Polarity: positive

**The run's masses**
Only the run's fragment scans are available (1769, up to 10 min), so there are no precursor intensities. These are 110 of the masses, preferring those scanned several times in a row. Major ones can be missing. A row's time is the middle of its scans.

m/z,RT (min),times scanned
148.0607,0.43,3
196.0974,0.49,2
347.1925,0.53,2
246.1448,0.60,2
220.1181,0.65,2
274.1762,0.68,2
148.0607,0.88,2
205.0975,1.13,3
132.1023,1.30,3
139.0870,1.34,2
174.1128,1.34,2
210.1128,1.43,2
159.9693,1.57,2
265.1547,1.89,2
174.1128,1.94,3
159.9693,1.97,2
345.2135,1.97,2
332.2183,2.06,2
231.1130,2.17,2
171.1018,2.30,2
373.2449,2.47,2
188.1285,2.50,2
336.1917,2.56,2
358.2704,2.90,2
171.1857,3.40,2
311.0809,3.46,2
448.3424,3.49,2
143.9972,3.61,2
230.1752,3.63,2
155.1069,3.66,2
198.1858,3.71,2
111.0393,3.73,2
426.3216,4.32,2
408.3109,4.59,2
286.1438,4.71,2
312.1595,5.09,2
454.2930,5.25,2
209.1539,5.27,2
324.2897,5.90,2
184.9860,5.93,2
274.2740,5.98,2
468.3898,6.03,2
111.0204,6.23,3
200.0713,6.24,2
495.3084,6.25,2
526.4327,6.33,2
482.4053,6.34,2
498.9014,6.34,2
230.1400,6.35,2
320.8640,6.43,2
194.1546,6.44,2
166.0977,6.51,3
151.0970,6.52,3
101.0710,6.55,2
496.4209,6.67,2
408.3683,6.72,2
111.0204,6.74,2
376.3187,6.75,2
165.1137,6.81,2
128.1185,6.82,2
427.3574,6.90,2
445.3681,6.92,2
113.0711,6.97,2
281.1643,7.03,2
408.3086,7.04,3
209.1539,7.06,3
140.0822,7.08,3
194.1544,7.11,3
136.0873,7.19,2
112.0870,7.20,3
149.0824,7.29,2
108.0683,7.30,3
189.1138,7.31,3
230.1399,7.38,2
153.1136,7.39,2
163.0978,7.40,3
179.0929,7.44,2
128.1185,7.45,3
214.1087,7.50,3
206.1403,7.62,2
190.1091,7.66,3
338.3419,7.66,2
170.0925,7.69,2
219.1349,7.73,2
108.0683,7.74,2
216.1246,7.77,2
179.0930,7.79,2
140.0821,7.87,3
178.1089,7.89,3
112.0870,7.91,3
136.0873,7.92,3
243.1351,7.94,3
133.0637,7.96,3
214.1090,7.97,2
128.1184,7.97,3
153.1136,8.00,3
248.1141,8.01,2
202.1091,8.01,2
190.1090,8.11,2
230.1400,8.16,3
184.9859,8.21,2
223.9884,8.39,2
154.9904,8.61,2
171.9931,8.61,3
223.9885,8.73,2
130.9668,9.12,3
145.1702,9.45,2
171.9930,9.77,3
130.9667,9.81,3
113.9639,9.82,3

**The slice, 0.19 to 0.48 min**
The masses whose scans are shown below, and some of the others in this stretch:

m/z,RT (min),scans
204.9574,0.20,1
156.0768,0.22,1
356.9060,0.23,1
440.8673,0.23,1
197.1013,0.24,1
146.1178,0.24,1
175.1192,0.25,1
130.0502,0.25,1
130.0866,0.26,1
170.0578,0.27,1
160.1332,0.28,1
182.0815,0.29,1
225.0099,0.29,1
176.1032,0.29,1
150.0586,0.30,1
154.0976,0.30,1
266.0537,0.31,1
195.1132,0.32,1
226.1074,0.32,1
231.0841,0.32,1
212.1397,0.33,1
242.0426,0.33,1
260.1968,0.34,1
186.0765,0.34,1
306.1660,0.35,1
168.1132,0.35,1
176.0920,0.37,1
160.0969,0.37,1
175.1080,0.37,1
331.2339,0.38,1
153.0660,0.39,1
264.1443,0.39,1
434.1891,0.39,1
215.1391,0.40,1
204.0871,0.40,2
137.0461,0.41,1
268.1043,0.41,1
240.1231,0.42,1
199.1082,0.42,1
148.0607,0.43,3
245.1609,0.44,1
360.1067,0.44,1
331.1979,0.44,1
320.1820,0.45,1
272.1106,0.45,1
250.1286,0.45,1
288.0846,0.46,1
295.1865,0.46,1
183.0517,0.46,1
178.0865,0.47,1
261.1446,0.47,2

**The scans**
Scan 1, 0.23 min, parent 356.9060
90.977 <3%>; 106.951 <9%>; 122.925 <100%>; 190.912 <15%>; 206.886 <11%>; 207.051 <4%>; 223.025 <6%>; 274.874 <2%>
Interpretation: Likely inorganic or metal-containing ion. Confidence 0.80.

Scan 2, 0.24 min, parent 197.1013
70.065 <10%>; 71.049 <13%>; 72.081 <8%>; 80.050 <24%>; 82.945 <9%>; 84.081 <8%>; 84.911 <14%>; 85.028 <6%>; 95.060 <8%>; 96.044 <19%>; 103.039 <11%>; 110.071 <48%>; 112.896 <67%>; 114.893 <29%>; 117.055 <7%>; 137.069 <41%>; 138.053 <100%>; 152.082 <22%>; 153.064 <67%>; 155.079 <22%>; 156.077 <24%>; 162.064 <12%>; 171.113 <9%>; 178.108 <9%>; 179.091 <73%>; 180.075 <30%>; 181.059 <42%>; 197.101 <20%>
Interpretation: Assigned ions: 179.091 C6H12N4NaO+, 138.053 C5H9NNaO2+. C6H14N4NaO2+; most likely C6H14N4O2 as [M+Na]+. No structure assigned. Confidence 1.00.
Possible structures for C6H14N4O2 [M+Na]+ (probability): Arginine, NC(N)=NCCCC(N)C(=O)O, p=48%; other, p=52%

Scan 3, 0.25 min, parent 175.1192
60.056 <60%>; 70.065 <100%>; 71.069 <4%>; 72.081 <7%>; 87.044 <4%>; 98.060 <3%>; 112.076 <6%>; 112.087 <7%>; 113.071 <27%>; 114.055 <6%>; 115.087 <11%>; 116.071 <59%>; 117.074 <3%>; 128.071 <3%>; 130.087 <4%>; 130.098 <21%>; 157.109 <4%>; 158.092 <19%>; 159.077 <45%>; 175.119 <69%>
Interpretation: Comes out with scan 2, and together they fit one molecule, C6H14N4O2, as [M+Na]+ there and [M+H]+ here. The precursor loses H3N (ammonia) to 158.092. Tentative: Arginine (C6H14N4O2, [M+H]+), N=C(N)NCCCC(N)C(=O)O, or a close isomer. Belongs to Organic acids and derivatives / Carboxylic acids and derivatives.

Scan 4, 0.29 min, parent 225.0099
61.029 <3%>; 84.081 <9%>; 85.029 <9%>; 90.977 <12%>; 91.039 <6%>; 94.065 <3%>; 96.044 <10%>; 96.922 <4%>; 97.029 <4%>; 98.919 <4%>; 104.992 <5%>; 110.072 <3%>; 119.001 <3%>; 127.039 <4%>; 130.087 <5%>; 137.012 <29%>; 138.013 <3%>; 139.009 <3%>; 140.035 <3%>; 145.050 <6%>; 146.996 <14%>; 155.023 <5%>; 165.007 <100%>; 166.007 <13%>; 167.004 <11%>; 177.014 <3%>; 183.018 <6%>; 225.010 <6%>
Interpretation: C7H10KN2O2S+; most likely C7H10N2O2S as [M+K]+. No structure assigned. Confidence 0.95.
Possible structures for C7H10N2O2S [M+K]+ (probability): Mafenide, NCc1ccc(S(N)(=O)=O)cc1, p=32%; 5-ethyl-5-methyl-2-sulfanylidene-1,3-diazinane-4,6-dione, CCC1(C)C(=O)NC(=S)NC1=O, p=3%; other, p=65%

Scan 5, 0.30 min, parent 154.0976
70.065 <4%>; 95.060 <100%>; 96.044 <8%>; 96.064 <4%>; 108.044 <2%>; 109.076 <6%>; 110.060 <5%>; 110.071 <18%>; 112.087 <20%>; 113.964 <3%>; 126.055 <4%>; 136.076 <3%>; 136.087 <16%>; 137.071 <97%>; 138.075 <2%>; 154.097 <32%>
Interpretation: Assigned product ions: 137.071 C7H9N2O+, 112.087 C5H10N3+, 95.060 C5H7N2+. Best structure, with high confidence: N-Acetylhistamine, CC(=O)NCCc1c[nH]cn1 (C7H11N3O, [M+H]+). Confidence 0.90.
Possible structures for C7H11N3O [M+H]+ (probability): N-Acetylhistamine, CC(=O)NCCc1c[nH]cn1, p=90%; other, p=10%

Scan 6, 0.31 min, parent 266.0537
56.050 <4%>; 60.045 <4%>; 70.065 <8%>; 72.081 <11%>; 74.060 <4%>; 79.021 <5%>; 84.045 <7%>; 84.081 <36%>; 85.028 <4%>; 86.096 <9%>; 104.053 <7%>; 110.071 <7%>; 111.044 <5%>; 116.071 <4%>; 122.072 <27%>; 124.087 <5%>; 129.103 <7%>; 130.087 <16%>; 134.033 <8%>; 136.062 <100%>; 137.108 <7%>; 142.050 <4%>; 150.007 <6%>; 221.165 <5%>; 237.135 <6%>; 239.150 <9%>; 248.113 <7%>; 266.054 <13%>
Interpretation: Small ions: 136.062 C5H6N5+, 130.087 C6H12NO2+, 122.072 C6H8N3+, 84.081 C5H10N+, 72.081 C4H10N+.

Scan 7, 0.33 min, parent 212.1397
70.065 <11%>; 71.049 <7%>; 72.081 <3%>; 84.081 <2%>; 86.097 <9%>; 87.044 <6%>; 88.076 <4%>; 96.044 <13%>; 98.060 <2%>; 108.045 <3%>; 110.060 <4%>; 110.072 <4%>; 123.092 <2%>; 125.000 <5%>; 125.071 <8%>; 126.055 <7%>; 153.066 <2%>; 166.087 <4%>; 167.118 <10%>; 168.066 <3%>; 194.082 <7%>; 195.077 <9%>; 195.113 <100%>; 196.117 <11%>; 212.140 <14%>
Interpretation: Ion formula C10H18N3O2+; adduct and structure open. Confidence 0.99.
Possible structures (probability): O=C1C2CCCN2C(=O)C2CCCN12 as [M+NH4]+, p=17%; NCCCC1NC(=O)C2CCCN2C1=O as [M+H]+, p=4%; other, p=79%

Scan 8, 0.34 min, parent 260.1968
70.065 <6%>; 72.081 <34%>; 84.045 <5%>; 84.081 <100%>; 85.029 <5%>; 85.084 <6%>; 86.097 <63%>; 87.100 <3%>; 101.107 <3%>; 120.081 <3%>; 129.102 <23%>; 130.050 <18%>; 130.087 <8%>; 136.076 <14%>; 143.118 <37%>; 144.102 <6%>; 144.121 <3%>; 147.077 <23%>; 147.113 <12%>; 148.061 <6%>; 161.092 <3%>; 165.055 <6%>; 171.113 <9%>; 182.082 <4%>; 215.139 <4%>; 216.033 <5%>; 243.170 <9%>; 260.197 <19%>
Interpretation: Assigned product ions: 143.118 C7H15N2O+, 86.097 C5H12N+, 84.081 C5H10N+, 72.081 C4H10N+. C12H26N3O3+; most likely C12H25N3O3 as [M+H]+. No structure assigned. Confidence 0.94. Likely class: Carboxylic acids and derivatives.
Possible structures for C12H25N3O3 [M+H]+ (probability): isoleucyl-lysine, CCC(C)C(N)C(=O)NC(CCCCN)C(=O)O, p=17%; leucyllysine, CC(C)CC(N)C(=O)NC(CCCCN)C(=O)O, p=10%; H-Lys-Leu-OH, CC(C)CC(NC(=O)C(N)CCCCN)C(=O)O, p=4%; Lysyl-Isoleucine, CCC(C)C(NC(=O)C(N)CCCCN)C(=O)O, p=4%; other, p=65%

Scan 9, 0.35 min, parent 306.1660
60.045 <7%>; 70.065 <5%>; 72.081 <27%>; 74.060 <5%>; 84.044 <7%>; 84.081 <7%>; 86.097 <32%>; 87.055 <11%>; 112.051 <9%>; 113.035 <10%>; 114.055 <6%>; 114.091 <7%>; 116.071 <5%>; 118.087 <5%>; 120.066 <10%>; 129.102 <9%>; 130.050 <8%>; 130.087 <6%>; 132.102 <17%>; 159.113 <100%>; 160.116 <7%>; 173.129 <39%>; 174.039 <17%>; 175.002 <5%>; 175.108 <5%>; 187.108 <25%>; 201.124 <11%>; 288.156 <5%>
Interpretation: Peaks explained: 173.129 C8H17N2O2+, 159.113 C7H15N2O2+, 86.097 C5H12N+. C12H24N3O6+; most likely C12H23N3O6 as [M+H]+. No structure assigned. Confidence 0.95.

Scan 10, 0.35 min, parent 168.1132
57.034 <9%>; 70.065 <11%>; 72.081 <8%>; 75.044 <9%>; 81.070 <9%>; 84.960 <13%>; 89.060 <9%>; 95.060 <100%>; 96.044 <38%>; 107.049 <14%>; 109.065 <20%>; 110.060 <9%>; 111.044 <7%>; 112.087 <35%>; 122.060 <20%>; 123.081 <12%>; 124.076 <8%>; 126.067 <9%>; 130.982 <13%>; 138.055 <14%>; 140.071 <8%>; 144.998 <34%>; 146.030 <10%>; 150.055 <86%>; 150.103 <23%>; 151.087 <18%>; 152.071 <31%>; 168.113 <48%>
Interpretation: Fragment formulas: 96.044 C5H6NO+, 95.060 C5H7N2+. [M+H]+ of C8H13N3O; a weak lead is N-[2-(1H-imidazol-5-yl)ethyl]propanamide, CCC(=O)NCCc1cnc[nH]1 or something close to it. This structure is predicted, not taken from a compound database. Confidence 0.70.

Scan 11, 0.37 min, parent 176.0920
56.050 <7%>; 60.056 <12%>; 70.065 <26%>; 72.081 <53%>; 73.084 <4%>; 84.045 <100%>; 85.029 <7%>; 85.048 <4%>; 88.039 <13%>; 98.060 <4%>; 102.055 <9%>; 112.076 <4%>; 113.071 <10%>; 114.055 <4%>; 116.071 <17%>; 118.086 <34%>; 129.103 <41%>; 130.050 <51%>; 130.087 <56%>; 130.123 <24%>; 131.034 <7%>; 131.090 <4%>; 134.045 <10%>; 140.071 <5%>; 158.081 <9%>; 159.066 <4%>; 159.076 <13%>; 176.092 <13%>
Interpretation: Assigned ions: 130.087 C6H12NO2+, 130.050 C5H8NO3+, 118.086 C5H12NO2+, 84.045 C4H6NO+, 72.081 C4H10N+, 70.065 C4H8N+. C7H14NO4+; most likely C7H13NO4 as [M+H]+. No structure assigned. Confidence 0.97.
Possible structures for C7H13NO4 [M+H]+ (probability): Poly(gamma-ethyl L-glutamate), CCOC(=O)CCC(N)C(=O)O, p=48%; other, p=52%

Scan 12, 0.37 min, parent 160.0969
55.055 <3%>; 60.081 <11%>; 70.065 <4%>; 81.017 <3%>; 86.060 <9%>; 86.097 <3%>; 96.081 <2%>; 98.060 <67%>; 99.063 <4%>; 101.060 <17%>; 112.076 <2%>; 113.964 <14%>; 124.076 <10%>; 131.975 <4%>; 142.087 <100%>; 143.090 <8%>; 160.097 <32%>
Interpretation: Fragment formulas: 142.087 C7H12NO2+, 98.060 C5H8NO+. C7H14NO3+; most likely C7H13NO3 as [M+H]+. No structure assigned. Confidence 1.00.
Possible structures for C7H13NO3 [M+H]+ (probability): 1-(2,3-dihydroxypropyl)pyrrolidin-2-one, O=C1CCCN1CC(O)CO (in silico), p=19%; other, p=81%

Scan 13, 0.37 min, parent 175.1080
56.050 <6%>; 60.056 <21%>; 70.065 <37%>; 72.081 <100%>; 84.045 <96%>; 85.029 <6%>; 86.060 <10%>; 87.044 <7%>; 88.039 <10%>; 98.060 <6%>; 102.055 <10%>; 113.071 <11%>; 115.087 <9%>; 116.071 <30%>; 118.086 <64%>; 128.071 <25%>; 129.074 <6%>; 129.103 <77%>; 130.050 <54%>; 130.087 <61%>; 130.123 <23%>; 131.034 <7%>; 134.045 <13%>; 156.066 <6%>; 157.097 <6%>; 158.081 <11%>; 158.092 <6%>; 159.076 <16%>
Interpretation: Assigned product ions: 129.103 C6H13N2O+, 118.086 C5H12NO2+, 84.045 C4H6NO+, 72.081 C4H10N+. C7H15N2O3+; most likely C7H14N2O3 as [M+H]+. No structure assigned. Confidence 0.91. Likely class: Carboxylic acids and derivatives.

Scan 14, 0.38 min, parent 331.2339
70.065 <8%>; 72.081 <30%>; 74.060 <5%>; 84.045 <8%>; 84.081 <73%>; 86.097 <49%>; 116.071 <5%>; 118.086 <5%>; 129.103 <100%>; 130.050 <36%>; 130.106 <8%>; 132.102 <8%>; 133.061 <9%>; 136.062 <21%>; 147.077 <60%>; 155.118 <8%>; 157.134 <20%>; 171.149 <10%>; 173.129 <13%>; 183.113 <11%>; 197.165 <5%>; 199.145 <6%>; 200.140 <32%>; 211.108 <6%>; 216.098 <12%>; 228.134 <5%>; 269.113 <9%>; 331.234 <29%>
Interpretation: Fragment formulas: 200.140 C9H18N3O2+, 147.077 C5H11N2O3+, 130.050 C5H8NO3+, 129.103 C6H13N2O+, 86.097 C5H12N+, 84.081 C5H10N+. [M+H]+ of C15H30N4O4; a weak lead is Lys-Ala-Leu, CC(C)CC(NC(=O)C(C)NC(=O)C(N)CCCCN)C(=O)O or something close to it. Confidence 0.52.

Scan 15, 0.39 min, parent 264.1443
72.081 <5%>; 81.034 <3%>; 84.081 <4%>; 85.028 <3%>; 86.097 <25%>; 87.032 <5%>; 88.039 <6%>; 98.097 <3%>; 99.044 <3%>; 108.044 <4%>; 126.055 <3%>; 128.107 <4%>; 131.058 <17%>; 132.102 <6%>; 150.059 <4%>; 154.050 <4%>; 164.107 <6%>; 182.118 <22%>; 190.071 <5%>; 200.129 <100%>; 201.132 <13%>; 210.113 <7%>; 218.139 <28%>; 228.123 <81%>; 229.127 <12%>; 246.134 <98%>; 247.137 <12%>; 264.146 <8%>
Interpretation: Peaks explained: 246.134 C11H20NO5+, 228.123 C11H18NO4+, 200.129 C10H18NO3+. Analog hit: a known compound | CC(C)CC(NC(C=O)C(O)C(O)C(O)CO)C(=O)O | [M+H]+ | delta -30.0106 | -CH2O. Ion C11H22NO6+, neutral C11H21NO6. The formula is firmer than the structure.

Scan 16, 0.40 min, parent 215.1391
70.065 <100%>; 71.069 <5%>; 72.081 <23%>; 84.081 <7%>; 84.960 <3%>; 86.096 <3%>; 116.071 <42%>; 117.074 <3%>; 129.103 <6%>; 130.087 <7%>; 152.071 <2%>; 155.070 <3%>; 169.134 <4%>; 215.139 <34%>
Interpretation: Ion formula C10H19N2O3+; adduct and structure open. Confidence 1.00. Likely class: Carboxylic acids and derivatives.

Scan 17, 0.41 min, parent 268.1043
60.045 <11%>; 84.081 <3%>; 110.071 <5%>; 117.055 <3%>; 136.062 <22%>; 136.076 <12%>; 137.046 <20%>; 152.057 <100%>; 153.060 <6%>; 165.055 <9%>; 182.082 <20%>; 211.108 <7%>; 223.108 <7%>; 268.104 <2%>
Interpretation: Assigned product ions: 152.057 C5H6N5O+, 136.062 C5H6N5+. C10H14N5O4+; most likely C10H13N5O4 as [M+H]+. No structure assigned. Confidence 0.94. Likely class: Purine nucleosides.
Possible structures for C10H13N5O4 [M+H]+ (probability): 2'-Deoxyguanosine, N=c1nc(O)c2ncn(C3CC(O)C(CO)O3)c2[nH]1, p=14%; other, p=86%

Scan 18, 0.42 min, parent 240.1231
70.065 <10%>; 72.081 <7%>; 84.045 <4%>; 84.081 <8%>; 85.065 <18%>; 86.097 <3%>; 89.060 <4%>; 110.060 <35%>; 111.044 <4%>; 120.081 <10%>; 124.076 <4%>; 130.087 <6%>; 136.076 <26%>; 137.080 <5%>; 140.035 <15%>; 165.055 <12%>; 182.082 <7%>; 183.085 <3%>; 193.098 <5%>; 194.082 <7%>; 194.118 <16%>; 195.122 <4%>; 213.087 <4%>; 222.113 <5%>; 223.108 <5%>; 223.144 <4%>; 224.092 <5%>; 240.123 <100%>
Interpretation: Peaks explained: 136.076 C8H10NO+, 110.060 C6H8NO+. C12H18NO4+; most likely C12H17NO4 as [M+H]+. No structure assigned. Confidence 0.86.
Possible structures for C12H17NO4 [M+H]+ (probability): CC(CO)NC(Cc1ccc(O)cc1)C(=O)O, p=20%; other, p=80%

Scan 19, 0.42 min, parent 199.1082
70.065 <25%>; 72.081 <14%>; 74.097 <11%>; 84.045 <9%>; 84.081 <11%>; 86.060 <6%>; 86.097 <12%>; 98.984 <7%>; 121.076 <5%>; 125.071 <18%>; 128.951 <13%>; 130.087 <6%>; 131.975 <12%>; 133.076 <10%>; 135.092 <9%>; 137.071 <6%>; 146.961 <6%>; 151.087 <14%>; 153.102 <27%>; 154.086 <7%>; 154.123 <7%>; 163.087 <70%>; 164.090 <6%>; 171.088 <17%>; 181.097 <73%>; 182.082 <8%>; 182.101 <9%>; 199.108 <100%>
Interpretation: Assigned ions: 181.097 C9H13N2O2+, 163.087 C9H11N2O+. C9H15N2O3+; most likely C9H14N2O3 as [M+H]+. No structure assigned. Confidence 0.89.
Possible structures for C9H14N2O3 [M+H]+ (probability): 2-Methyl-3-(2',3',4'-trihydroxybutyl)pyrazine, Cc1nccnc1CC(O)C(O)CO, p=8%; 4-(6-methylpyrazin-2-yl)butane-1,2,3-triol, Cc1cncc(CC(O)C(O)CO)n1, p=4%; other, p=88%

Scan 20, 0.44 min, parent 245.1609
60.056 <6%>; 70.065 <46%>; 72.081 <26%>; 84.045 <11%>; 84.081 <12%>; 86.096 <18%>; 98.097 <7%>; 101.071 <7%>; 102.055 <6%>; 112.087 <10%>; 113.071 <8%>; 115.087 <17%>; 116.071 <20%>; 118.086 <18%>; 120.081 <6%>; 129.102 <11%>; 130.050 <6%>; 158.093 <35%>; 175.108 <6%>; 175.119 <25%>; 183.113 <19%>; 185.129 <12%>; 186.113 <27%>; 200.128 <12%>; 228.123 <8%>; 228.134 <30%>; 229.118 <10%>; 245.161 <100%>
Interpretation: Assigned product ions: 228.134 C10H18N3O3+, 186.113 C9H16NO3+, 175.119 C6H15N4O2+, 158.093 C6H12N3O2+, 72.081 C4H10N+, 70.065 C4H8N+. [M+H]+ of C10H20N4O3. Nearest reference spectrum C4:0 N-Acyl Arginine, CCCC(=O)NC(CCCN=C(N)N)C(=O)O; the fit is partial, so an isomer is as likely.

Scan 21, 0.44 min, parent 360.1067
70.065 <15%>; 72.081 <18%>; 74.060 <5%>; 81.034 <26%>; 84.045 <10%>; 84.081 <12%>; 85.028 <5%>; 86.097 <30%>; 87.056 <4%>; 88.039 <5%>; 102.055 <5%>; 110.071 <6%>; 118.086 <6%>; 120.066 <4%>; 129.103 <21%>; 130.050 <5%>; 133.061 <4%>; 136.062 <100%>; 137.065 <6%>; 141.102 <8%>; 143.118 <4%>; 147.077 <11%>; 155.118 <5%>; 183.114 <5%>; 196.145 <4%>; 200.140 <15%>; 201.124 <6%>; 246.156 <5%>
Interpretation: Small ions: 136.062 C5H6N5+, 129.103 C6H13N2O+, 86.097 C5H12N+, 81.034 C5H5O+, 72.081 C4H10N+.

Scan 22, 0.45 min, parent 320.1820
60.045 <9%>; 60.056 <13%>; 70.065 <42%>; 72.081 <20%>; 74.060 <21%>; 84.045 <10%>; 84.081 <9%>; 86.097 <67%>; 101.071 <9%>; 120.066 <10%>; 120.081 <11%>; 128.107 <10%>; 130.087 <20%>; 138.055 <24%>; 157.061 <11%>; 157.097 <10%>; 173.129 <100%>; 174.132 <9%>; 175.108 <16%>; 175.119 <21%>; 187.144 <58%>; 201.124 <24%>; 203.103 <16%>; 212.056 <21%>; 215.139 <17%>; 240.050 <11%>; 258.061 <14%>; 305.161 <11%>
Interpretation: C13H26N3O6+; most likely C13H25N3O6 as [M+H]+. No structure assigned. Confidence 0.96.

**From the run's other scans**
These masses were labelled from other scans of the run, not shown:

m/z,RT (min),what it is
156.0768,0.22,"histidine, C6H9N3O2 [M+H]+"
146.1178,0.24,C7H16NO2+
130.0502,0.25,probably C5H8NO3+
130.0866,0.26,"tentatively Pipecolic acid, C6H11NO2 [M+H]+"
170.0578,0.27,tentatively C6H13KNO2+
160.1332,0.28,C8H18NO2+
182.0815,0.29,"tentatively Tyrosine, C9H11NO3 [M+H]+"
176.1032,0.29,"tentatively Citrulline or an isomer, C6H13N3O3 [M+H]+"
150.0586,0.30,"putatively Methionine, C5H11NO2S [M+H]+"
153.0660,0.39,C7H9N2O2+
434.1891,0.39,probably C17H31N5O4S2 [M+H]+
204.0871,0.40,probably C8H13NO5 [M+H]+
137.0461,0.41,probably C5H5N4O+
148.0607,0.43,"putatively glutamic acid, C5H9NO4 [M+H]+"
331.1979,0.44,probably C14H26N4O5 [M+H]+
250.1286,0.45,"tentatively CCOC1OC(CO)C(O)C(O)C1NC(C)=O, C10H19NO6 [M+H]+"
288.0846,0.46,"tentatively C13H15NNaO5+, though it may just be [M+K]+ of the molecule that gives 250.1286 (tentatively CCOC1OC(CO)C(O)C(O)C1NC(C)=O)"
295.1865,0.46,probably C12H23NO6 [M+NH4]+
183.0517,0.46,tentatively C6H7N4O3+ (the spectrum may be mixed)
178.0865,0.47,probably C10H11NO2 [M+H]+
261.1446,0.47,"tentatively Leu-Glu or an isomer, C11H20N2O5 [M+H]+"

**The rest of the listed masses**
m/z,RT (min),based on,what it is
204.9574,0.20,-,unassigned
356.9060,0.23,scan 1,probably an inorganic or metal-containing ion
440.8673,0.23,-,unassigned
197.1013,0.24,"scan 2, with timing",probably [M+Na]+ of the molecule that gives 175.1192 (tentatively Arginine or an isomer)
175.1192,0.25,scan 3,"tentatively Arginine or an isomer, C6H14N4O2 [M+H]+"
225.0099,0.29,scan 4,probably C7H10N2O2S [M+K]+
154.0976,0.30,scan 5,"N-Acetylhistamine, C7H11N3O [M+H]+"
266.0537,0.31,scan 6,unassigned
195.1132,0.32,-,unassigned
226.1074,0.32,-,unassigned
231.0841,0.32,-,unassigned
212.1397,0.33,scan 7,C10H18N3O2+
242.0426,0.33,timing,probably [M+K]+ of the molecule that gives 204.0871 (C8H13NO5)
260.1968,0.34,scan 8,probably C12H25N3O3 [M+H]+
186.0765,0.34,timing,probably [M+H-H2O]+ of the molecule that gives 204.0871 (C8H13NO5)
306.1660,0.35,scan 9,probably C12H23N3O6 [M+H]+
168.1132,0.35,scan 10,"tentatively N-[2-(1H-imidazol-5-yl)ethyl]propanamide or an isomer, C8H13N3O [M+H]+"
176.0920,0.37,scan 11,probably C7H13NO4 [M+H]+
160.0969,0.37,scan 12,probably C7H13NO3 [M+H]+
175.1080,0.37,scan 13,probably C7H14N2O3 [M+H]+
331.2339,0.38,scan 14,"tentatively Lys-Ala-Leu or an isomer, C15H30N4O4 [M+H]+"
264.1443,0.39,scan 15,probably C11H21NO6 [M+H]+
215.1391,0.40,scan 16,C10H19N2O3+
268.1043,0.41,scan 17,probably C10H13N5O4 [M+H]+
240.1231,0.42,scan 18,probably C12H17NO4 [M+H]+
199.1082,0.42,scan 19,probably C9H14N2O3 [M+H]+
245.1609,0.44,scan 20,"tentatively C4:0 N-Acyl Arginine or an isomer, C10H20N4O3 [M+H]+"
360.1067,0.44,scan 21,unassigned
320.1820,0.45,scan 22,probably C13H25N3O6 [M+H]+
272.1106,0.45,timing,probably [M+Na]+ of the molecule that gives 250.1286 (tentatively CCOC1OC(CO)C(O)C(O)C1NC(C)=O)

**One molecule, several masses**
- At 0.25 min, 2 masses probably come from one molecule, tentatively Arginine or an isomer (C6H14N4O2): 175.1192 [M+H]+ and 197.1013 [M+Na]+.
- At 0.40 min, 3 masses probably come from one molecule, C8H13NO5: 204.0871 [M+H]+, 242.0426 [M+K]+ and 186.0765 [M+H-H2O]+.
- At 0.45 min, 2 masses probably come from one molecule, tentatively CCOC1OC(CO)C(O)C(O)C1NC(C)=O (C10H19NO6): 250.1286 [M+H]+ and 272.1106 [M+Na]+.